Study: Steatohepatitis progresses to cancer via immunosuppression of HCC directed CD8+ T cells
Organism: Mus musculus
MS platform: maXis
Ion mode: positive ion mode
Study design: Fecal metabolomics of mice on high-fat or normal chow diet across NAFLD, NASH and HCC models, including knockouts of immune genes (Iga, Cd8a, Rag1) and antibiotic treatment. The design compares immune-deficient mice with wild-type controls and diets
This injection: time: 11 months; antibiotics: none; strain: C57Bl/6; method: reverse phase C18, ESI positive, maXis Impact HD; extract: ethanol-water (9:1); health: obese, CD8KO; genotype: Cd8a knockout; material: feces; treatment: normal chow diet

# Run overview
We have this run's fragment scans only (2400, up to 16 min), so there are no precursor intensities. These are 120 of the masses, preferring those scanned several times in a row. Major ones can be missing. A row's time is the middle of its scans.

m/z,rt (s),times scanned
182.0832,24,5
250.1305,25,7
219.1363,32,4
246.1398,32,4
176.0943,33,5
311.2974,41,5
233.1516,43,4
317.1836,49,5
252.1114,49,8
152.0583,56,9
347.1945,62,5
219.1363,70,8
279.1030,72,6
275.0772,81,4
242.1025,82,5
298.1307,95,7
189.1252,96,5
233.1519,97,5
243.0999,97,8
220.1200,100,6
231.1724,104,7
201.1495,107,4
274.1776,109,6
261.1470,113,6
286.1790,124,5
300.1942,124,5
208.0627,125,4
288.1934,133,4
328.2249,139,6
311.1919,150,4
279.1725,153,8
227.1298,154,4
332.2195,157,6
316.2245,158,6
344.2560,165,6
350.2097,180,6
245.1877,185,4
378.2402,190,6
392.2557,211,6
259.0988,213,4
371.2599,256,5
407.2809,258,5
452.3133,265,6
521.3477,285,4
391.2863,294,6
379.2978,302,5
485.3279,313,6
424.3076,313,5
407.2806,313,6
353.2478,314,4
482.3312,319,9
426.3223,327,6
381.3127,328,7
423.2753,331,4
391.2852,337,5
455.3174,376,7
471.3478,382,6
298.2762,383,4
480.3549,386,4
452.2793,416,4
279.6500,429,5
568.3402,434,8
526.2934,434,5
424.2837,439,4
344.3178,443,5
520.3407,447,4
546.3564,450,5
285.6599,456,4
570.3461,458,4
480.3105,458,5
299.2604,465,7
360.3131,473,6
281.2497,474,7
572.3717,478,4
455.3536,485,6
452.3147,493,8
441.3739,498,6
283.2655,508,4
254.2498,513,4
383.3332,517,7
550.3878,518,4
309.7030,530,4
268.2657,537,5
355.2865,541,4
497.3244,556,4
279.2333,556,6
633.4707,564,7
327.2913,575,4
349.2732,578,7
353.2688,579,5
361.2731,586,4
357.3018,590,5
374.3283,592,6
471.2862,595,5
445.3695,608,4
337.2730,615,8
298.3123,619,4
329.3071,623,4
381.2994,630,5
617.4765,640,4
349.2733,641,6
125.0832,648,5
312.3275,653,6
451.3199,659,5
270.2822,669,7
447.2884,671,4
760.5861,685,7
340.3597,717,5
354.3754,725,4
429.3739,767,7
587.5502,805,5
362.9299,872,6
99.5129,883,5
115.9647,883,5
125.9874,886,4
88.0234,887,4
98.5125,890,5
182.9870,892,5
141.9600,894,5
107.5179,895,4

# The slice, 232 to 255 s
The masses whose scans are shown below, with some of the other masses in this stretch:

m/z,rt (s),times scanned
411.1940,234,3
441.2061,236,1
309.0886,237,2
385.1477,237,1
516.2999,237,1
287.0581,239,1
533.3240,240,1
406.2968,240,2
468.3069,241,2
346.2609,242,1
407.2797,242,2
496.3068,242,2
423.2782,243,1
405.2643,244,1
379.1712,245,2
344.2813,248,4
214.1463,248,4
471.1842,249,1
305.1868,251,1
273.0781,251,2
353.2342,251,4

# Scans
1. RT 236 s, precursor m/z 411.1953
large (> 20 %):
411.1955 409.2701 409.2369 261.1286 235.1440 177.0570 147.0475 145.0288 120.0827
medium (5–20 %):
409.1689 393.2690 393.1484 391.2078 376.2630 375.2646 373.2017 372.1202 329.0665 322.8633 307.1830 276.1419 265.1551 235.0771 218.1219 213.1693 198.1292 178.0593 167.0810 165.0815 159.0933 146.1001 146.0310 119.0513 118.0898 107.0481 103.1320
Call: Best ion formula, uncertain: C23H27N2O5+.

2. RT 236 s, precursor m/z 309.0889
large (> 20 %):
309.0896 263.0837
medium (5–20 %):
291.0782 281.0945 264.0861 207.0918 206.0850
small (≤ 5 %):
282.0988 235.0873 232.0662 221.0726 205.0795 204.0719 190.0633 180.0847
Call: Likely Flazin, O=C(O)c1cc2c([nH]c3ccccc32)c(-c2ccc(CO)o2)n1 (C17H12N2O4, [M+H]+). (p = 0.80). Class: Harmala alkaloids.
Assigned peaks:
- 309.0896 = C17H13N2O4+ precursor
- 291.0782 = C17H11N2O3+
- 281.0945 = C16H13N2O3+
- 263.0837 = C16H11N2O2+
- 235.0873 = C15H11N2O+
- 207.0918 = C14H11N2+
- 205.0795 = C14H9N2+
Ranked candidates for C17H12N2O4 [M+H]+:
- Flazin, O=C(O)c1cc2c([nH]c3ccccc32)c(-c2ccc(CO)o2)n1 (80%)
- other (20%)

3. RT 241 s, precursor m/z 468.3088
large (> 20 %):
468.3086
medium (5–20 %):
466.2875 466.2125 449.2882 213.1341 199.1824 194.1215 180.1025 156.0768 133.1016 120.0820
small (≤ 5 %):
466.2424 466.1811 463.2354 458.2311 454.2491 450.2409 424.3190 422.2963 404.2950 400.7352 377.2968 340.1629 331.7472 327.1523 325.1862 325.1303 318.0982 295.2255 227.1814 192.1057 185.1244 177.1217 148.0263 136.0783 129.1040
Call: Best ion formula, uncertain: C24H42N3O6+. This scan alone may not settle the call.

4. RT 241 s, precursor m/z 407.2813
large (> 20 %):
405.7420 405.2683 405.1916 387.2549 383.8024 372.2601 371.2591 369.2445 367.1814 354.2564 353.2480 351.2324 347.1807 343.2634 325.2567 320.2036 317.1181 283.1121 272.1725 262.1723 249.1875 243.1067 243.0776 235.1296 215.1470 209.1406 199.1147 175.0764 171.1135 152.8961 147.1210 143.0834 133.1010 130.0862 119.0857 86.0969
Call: Precursor loses 2 H2O to 371.2591, 3 H2O to 353.2480, CH2O2 + H2O to 343.2634. Fragments with one fitting formula: 86.0969 C5H12N+. Formula: undetermined. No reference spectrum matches.

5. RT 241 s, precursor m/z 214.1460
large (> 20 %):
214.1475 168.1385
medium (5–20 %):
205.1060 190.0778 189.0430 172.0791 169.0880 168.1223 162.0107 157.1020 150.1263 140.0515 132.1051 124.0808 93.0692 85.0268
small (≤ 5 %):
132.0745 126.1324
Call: The ion is C11H20NO3+. This scan alone may not settle the call.

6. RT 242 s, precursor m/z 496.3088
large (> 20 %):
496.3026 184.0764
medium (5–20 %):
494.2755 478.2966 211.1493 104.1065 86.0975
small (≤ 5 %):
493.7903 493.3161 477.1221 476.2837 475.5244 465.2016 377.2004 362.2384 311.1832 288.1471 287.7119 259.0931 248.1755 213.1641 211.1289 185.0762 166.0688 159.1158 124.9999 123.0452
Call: Tentatively the lipid PC 15:0 (C23H47NO8P, [M]+). (p = 0.58).
Assigned peaks:
- 496.3026 = C23H47NO8P+ precursor
- 478.2966 = C23H45NO7P+
- 259.0931 = C8H20O7P+
- 124.9999 = C2H6O4P+
- 123.0452 = C7H7O2+
- 104.1065 = C5H14NO+
- 86.0975 = C5H12N+

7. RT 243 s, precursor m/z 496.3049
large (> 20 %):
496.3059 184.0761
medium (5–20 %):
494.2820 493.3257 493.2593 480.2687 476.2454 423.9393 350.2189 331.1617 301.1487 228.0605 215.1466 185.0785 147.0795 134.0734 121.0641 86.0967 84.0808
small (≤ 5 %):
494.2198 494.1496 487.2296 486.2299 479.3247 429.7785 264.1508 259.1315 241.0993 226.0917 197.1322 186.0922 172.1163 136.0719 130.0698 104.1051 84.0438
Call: Tentatively the lipid PC 15:0 (C23H46NO8P, [M+H]+). (p = 0.58).
Assigned peaks:
- 496.3059 = C23H47NO8P+ precursor
- 241.0993 = C12H18O3P+
- 215.1466 = C15H19O+
- 147.0795 = C10H11O+
- 121.0641 = C8H9O+
- 86.0967 = C5H12N+
- 84.0808 = C5H10N+
- 84.0438 = C4H6NO+

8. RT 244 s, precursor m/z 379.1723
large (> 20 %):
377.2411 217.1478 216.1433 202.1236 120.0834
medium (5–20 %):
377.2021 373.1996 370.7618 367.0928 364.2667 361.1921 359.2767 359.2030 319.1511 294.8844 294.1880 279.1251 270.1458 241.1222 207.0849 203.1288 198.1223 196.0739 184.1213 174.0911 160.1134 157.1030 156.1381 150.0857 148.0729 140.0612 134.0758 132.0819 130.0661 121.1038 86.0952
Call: Fragments with one fitting formula: 121.1038 C9H13+, 86.0952 C5H12N+. Formula: undetermined. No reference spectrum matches.

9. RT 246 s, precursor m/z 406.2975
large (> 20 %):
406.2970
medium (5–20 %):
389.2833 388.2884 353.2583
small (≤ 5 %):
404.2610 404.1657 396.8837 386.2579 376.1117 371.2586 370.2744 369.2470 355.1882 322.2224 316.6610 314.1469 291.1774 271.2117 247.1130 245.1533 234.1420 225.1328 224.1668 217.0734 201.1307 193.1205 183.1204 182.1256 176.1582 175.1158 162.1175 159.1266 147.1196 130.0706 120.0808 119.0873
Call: Best ion formula, uncertain: C24H40NO4+. (p = 0.79).
Assigned peaks:
- 406.2970 = C24H40NO4+ precursor
- 388.2884 = C24H38NO3+
- 371.2586 = C24H35O3+
- 370.2744 = C24H36NO2+
- 245.1533 = C16H21O2+
- 224.1668 = C13H22NO2+
- 201.1307 = C14H17O+
- 147.1196 = C11H15+
- 120.0808 = C8H10N+
- 119.0873 = C9H11+
Ranked candidates for C24H39NO4 [M+H]+:
- CC(CCC(=O)O)C1CCC2C3NC(=O)CC4CC(O)CCC4(C)C3CCC12C (20%)
- CC(CCC(=O)O)C1CCC2C3C(=NO)CC4CC(O)CCC4(C)C3CCC12C (18%)
- CC(CCC(=O)O)C1CCC2C3CCC4CC(O)CCC4(C)C3CC(=O)NC12C (10%)
- other (52%)

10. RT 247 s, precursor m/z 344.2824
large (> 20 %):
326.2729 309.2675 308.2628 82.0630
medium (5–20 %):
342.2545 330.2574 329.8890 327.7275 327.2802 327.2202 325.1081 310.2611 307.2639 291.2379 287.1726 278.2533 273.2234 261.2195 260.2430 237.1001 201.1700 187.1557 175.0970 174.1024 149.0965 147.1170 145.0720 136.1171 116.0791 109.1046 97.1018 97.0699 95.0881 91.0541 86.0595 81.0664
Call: Best ion formula, uncertain: C19H38NO4+. (p = 0.89).
Assigned peaks:
- 326.2729 = C19H36NO3+
- 308.2628 = C19H34NO2+
- 273.2234 = C19H29O+
- 175.0970 = C8H15O4+
- 149.0965 = C10H13O+
- 147.1170 = C11H15+
- 97.1018 = C7H13+
- 91.0541 = C7H7+
- 86.0595 = C4H8NO+

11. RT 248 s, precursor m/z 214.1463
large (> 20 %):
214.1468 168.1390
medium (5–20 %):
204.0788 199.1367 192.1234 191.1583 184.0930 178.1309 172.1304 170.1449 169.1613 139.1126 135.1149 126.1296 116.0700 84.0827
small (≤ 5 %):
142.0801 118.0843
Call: Best ion formula, uncertain: C11H20NO3+. (p = 0.60).
Assigned peaks:
- 214.1468 = C11H20NO3+ precursor
- 168.1390 = C10H18NO+
- 139.1126 = C9H15O+
- 126.1296 = C8H16N+
- 116.0700 = C5H10NO2+
- 84.0827 = C5H10N+

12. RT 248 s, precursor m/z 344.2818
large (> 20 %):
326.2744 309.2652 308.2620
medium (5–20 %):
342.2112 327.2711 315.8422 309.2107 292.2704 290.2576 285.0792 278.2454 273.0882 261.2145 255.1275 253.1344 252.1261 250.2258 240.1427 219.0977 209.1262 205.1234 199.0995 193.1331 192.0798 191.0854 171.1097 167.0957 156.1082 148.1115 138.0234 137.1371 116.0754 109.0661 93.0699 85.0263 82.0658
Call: Best ion formula, uncertain: C19H38NO4+. (p = 0.90).
Assigned peaks:
- 326.2744 = C19H36NO3+
- 308.2620 = C19H34NO2+
- 148.1115 = C10H14N+
- 109.0661 = C7H9O+
- 93.0699 = C7H9+
- 82.0658 = C5H8N+

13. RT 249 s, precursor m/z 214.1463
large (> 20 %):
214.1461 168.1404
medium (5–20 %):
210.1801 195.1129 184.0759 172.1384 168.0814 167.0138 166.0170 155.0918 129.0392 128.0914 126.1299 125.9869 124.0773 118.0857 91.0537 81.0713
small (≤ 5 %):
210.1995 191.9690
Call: Best ion formula, uncertain: C11H20NO3+. This scan alone may not settle the call.

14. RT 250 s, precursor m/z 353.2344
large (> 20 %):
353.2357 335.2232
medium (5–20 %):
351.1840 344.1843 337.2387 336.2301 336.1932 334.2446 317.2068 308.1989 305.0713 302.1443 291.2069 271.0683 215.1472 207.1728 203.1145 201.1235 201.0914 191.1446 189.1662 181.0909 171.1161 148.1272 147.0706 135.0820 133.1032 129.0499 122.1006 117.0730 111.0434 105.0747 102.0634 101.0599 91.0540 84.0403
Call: Best ion formula, uncertain: C20H33O5+.

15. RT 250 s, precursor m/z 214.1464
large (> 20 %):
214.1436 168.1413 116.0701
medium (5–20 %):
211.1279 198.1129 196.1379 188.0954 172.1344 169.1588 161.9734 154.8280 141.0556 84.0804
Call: Best ion formula, uncertain: C11H20NO3+. (p = 0.79).
Assigned peaks:
- 214.1436 = C11H20NO3+ precursor
- 198.1129 = C10H16NO3+
- 172.1344 = C9H18NO2+
- 168.1413 = C10H18NO+
- 141.0556 = C7H9O3+
- 116.0701 = C5H10NO2+
- 84.0804 = C5H10N+

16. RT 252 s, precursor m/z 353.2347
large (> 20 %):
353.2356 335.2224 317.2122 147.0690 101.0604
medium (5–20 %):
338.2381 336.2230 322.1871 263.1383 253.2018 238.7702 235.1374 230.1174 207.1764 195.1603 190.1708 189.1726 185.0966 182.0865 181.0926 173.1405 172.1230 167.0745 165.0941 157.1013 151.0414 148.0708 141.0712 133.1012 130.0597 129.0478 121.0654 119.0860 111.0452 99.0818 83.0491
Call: Ion C20H33O5+, likely [M+H]+ of C20H32O5; structure open. (p = 0.89).
Assigned peaks:
- 353.2356 = C20H33O5+ precursor
- 335.2224 = C20H31O4+
- 317.2122 = C20H29O3+
- 207.1764 = C14H23O+
- 185.0966 = C13H13O+
- 157.1013 = C12H13+
- 151.0414 = C8H7O3+
- 141.0712 = C11H9+
- 133.1012 = C10H13+
- 121.0654 = C8H9O+
- 119.0860 = C9H11+
- 111.0452 = C6H7O2+
- 101.0604 = C5H9O2+
- 99.0818 = C6H11O+
- 83.0491 = C5H7O+
Ranked candidates for C20H32O5 [M+H]+:
- Prostaglandin H2, CCCCCC(O)C=CC1C2CC(OO2)C1CC=CCCCC(=O)O (35%)
- other (65%)

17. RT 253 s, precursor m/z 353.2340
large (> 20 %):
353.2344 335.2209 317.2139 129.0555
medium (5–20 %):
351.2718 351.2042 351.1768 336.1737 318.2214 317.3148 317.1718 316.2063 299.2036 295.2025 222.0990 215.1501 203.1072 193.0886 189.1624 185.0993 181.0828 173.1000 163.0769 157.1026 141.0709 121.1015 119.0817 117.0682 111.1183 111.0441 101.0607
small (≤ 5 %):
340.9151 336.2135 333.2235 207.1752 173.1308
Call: Ion C20H33O5+, likely [M+H]+ of C20H32O5; structure open. (p = 0.73).
Assigned peaks:
- 353.2344 = C20H33O5+ precursor
- 335.2209 = C20H31O4+
- 317.2139 = C20H29O3+
- 299.2036 = C20H27O2+
- 207.1752 = C14H23O+
- 193.0886 = C11H13O3+
- 185.0993 = C13H13O+
- 163.0769 = C10H11O2+
- 157.1026 = C12H13+
- 141.0709 = C11H9+
- 129.0555 = C6H9O3+
- 121.1015 = C9H13+
- 111.1183 = C8H15+
- 111.0441 = C6H7O2+
- 101.0607 = C5H9O2+

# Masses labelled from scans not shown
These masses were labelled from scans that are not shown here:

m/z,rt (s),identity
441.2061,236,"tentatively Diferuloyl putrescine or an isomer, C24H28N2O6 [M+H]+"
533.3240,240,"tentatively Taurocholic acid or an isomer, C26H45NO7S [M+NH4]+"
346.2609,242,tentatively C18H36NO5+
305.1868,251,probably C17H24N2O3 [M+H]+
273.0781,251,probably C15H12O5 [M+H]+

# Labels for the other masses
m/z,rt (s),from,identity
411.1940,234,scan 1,tentatively C23H27N2O5+
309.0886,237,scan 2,"likely Flazin, C17H12N2O4 [M+H]+"
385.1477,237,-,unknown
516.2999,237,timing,probably [M+H]+ of the molecule that gives 533.3240 (tentatively Taurocholic acid or an isomer)
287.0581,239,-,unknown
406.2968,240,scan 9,tentatively C24H40NO4+
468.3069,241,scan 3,tentatively C24H42N3O6+
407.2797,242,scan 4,unknown
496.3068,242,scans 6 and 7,"tentatively PC 15:0, C23H47NO8P [M]+"
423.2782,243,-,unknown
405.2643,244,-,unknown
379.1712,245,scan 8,unknown
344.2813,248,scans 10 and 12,tentatively C19H38NO4+
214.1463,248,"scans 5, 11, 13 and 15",probably C11H20NO3+
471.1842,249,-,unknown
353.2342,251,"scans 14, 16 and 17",probably C20H32O5 [M+H]+

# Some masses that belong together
- At 240 s, 2 masses probably come from one molecule, tentatively Taurocholic acid or an isomer (C26H45NO7S): 533.3240 [M+NH4]+ and 516.2999 [M+H]+.